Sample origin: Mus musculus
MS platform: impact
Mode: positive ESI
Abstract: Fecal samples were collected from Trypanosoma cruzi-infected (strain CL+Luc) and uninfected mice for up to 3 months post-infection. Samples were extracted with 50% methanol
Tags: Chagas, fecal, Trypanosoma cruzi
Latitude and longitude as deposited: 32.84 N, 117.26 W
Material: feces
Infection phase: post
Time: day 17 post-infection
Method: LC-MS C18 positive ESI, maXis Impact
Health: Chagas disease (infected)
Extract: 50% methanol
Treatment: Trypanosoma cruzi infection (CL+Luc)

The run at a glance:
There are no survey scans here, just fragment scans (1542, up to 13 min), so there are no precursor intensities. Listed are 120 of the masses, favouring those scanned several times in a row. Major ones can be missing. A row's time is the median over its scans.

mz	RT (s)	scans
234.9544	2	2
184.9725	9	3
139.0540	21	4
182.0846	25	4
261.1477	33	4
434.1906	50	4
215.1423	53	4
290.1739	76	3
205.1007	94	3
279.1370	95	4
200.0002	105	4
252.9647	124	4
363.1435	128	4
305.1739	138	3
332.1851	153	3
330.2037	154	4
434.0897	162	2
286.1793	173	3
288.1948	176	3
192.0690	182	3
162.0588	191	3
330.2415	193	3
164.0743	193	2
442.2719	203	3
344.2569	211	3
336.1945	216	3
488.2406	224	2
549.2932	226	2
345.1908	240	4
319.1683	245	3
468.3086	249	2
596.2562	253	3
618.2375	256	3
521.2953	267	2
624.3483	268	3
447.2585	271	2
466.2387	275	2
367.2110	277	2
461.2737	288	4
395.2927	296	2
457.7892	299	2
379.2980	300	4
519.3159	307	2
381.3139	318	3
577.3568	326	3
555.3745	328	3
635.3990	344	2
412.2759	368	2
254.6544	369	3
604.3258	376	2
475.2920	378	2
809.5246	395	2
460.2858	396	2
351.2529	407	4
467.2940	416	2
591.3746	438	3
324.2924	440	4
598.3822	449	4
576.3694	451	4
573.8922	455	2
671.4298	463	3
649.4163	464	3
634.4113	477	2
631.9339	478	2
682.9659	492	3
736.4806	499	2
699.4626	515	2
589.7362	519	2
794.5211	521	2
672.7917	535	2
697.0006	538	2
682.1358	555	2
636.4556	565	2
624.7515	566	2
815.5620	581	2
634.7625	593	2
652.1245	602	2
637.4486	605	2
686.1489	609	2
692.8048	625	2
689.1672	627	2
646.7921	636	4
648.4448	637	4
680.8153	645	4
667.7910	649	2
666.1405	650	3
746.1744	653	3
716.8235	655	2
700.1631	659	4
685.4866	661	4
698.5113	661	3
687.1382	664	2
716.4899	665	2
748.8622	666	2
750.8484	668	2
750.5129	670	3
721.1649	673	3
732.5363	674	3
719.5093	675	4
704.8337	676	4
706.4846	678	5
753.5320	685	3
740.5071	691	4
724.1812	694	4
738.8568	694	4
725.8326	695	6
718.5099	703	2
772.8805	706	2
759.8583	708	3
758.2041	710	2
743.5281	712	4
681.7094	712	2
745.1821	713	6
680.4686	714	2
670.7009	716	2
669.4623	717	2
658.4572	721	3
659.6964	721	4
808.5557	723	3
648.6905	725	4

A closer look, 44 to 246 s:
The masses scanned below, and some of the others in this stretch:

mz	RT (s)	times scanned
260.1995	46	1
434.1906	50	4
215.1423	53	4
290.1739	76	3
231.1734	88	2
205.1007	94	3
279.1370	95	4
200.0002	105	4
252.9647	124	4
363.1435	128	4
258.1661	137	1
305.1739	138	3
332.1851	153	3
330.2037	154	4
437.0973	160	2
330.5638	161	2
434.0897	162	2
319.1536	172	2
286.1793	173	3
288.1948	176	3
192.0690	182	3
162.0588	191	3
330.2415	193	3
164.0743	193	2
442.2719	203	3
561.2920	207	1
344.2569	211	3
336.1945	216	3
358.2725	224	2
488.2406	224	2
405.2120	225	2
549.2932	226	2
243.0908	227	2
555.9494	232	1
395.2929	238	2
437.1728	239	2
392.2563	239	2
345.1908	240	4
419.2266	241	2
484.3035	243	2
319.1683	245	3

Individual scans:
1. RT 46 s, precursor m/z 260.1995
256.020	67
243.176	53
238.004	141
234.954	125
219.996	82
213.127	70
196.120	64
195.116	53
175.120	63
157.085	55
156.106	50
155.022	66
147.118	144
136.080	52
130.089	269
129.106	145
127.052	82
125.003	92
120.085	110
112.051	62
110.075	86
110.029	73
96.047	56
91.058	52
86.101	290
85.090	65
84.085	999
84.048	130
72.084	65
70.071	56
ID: Best ion formula, uncertain: C12H26N3O3+. Much of the strong signal is not assigned to this ion.

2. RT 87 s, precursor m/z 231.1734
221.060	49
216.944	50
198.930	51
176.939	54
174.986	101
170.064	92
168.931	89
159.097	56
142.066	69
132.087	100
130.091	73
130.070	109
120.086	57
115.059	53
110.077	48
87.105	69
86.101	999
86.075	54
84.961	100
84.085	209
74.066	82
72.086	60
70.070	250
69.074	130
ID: Best ion formula, uncertain: C11H23N2O3+. This spectrum alone may not be enough to confirm it. Much of the strong signal is not assigned to this ion.

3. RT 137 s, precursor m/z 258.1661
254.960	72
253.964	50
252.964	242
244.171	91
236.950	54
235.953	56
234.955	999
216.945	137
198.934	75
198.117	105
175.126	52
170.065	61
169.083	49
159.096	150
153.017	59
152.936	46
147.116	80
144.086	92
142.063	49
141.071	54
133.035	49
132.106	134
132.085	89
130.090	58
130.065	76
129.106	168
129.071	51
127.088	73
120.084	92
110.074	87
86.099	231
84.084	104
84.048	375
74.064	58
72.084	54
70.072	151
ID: No formula scored well. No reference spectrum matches.

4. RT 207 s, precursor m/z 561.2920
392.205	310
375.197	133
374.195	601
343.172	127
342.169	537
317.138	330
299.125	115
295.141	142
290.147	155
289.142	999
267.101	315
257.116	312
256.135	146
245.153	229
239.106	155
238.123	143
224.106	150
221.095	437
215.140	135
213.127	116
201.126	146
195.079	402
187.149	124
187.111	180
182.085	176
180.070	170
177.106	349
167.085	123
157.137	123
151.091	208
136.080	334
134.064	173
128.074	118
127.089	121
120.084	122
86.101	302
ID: No formula scored well. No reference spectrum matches.

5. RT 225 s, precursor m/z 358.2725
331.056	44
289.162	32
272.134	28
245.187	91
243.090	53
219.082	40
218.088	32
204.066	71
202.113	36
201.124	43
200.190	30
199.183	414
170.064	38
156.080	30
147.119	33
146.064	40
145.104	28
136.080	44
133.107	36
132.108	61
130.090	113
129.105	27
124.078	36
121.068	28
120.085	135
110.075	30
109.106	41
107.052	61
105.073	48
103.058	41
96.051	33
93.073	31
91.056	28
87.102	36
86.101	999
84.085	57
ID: Best ion formula, uncertain: C18H36N3O4+. Much of the strong signal is not assigned to this ion.

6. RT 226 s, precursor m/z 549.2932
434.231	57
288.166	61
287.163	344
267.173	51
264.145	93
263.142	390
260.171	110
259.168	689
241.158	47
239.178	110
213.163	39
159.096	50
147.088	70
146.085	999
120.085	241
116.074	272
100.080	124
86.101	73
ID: Best ion formula, uncertain: C27H41N4O8+.
Peak assignments:
- m/z 239.178 C13H23N2O2+
- m/z 259.168 C12H23N2O4+
- m/z 263.142 C14H19N2O3+
- m/z 267.173 C14H23N2O3+
- m/z 287.163 C13H23N2O5+
- m/z 434.231 C22H32N3O6+

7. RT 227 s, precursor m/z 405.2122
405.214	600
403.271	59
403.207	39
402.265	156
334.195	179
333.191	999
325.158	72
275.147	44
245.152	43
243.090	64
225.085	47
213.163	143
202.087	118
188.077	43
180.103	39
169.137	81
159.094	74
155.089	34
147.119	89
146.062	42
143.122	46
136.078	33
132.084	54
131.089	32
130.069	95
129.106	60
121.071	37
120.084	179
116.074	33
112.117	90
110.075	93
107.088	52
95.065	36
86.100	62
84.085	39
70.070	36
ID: C17H34NaO9+; most likely C17H34O9 as [M+Na]+. No structure assigned.
Peak assignments:
- m/z 275.147 C11H24NaO6+
Structure candidates for C17H34O9 [M+Na]+, most likely first:
- CCOCCOCCOCCOCCOCCOCCOCCC(=O)O 23%
- something else 77%

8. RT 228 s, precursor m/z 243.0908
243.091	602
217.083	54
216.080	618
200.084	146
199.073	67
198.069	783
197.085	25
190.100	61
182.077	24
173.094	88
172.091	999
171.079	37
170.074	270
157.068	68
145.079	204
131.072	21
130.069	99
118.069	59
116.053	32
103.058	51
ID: Best ion formula, uncertain: C12H11N4O2+. This scan alone may not settle the call. Much of the strong signal is not assigned to this ion.

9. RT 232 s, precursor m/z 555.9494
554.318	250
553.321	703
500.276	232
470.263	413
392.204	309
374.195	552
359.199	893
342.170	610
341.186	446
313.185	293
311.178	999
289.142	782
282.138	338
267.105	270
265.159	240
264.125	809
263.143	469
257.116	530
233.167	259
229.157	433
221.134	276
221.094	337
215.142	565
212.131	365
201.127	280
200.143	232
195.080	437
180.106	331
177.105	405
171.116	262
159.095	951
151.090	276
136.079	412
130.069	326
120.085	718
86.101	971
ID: No formula scored well. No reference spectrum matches.

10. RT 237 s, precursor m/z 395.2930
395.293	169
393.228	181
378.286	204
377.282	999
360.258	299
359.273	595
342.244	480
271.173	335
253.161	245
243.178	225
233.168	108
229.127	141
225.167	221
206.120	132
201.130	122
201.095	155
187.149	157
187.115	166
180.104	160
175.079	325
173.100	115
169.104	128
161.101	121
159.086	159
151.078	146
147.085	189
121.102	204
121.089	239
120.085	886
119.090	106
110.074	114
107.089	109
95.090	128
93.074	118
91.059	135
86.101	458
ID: C22H39N2O4+; most likely C22H38N2O4 as [M+H]+. No structure assigned. Much of the strong signal is not assigned to this ion.

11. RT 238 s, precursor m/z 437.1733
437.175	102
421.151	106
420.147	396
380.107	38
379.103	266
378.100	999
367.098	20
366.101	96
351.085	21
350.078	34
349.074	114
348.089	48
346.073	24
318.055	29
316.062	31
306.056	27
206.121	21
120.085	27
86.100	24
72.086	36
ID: Neutral losses: NH3 to 420.147, C3H9N to 378.100. No formula scored well. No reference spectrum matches.

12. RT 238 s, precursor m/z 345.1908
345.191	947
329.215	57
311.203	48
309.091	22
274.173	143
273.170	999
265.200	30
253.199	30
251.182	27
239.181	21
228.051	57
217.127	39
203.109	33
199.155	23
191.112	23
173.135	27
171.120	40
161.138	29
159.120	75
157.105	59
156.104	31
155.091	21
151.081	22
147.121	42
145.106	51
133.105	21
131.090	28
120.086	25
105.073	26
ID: C21H29O2S+; most likely C21H28O2S as [M+H]+. No structure assigned.
Peak assignments:
- m/z 145.106 C8H17S+
- m/z 147.121 C8H19S+
- m/z 157.105 C9H17S+
- m/z 159.120 C9H19S+
- m/z 171.120 C10H19S+
- m/z 273.170 C18H25S+ (C3H4O2 lost)
- m/z 311.203 C21H27O2+ (H2S lost)
- m/z 345.191 C21H29O2S+ (precursor)
Structure candidates for C21H28O2S [M+H]+, most likely first:
- CC(=O)C1CCC2C3CC4SCC5(CCC(=O)C=C45)C3CCC12C 39%
- CC(=O)C1CCC2C3CC4=C5CC(=O)CCC5(CS4)C3CCC12C 8%
- CSC=CC12CCC(=O)C=C1CCC1C3CCC(=O)C3(C)CCC12 4%
- something else 49%

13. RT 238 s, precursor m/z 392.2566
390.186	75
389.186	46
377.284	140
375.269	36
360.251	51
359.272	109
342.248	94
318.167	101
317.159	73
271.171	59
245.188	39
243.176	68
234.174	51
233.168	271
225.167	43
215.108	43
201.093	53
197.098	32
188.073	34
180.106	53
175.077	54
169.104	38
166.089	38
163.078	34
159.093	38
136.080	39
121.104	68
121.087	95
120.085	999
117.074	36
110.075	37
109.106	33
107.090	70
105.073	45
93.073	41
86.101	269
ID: C21H34N3O4+; most likely C21H33N3O4 as [M+H]+. No structure assigned. Much of the strong signal is not assigned to this ion.

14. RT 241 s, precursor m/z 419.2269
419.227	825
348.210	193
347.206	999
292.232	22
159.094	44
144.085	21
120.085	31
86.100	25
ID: C18H36NaO9+; most likely C18H36O9 as [M+Na]+. No structure assigned. Likely class: Carboxylic acids and derivatives.
Structure candidates for C18H36O9 [M+Na]+, most likely first:
- CCCOCCOCCOCCOCCOCCOCCOCCC(=O)O 6%
- O=C(O)CCOCCCOCCCOCCCOCCCOCC(O)CO (in silico) 4%
- CC(C)OCCOCCOCCOCCOCCOCCOCCC(=O)O 4%
- COCCOCCOCCOCCOCCCOCCCOCCC(=O)O (in silico) 3%
- something else 83%

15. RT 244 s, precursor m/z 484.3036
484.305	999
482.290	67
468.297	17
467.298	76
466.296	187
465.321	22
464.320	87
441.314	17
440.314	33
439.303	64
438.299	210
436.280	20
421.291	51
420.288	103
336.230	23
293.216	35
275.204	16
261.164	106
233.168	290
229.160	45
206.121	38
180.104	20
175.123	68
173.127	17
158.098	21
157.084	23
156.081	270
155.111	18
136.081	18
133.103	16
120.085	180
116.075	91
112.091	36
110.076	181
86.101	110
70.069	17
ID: Neutral losses: H2O to 466.296, CO2 to 440.314, CH2O2 to 438.299, CH2O2 + H2O to 420.288. No formula scored well. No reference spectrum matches.

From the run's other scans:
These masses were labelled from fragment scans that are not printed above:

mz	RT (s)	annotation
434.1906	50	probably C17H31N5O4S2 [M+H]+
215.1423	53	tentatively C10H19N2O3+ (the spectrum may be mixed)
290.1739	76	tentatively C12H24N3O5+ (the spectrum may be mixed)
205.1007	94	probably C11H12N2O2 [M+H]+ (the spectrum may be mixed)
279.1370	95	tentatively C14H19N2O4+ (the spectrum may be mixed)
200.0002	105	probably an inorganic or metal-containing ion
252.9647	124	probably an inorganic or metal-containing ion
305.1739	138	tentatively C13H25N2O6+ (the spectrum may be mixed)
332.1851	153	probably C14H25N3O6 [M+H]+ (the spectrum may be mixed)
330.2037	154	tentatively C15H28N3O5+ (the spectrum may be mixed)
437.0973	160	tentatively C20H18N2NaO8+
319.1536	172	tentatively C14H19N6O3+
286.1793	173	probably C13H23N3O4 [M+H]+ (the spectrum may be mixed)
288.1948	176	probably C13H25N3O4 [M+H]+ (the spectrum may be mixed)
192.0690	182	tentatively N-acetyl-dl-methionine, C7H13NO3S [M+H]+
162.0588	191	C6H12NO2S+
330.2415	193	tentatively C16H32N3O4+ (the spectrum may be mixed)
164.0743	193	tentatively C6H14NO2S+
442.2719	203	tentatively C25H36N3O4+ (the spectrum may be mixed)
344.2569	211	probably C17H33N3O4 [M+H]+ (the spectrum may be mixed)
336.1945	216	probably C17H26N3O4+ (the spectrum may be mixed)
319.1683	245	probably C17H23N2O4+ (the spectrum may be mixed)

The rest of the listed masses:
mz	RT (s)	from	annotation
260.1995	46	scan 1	tentatively C12H26N3O3+ (the spectrum may be mixed)
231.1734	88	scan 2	tentatively C11H23N2O3+ (the spectrum may be mixed)
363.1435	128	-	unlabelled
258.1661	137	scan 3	unlabelled
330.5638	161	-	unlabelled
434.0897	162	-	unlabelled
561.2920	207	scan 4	unlabelled
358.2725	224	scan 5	tentatively C18H36N3O4+ (the spectrum may be mixed)
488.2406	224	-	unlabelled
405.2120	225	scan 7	probably C17H34O9 [M+Na]+
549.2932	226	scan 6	tentatively C27H41N4O8+
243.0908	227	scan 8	tentatively C12H11N4O2+ (the spectrum may be mixed)
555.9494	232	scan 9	unlabelled
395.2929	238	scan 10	probably C22H38N2O4 [M+H]+ (the spectrum may be mixed)
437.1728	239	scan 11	unlabelled
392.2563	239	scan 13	probably C21H33N3O4 [M+H]+ (the spectrum may be mixed)
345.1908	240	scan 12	probably C21H28O2S [M+H]+, in a PEG-type series, so probably a contaminant
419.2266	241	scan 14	probably C18H36O9 [M+Na]+
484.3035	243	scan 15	unlabelled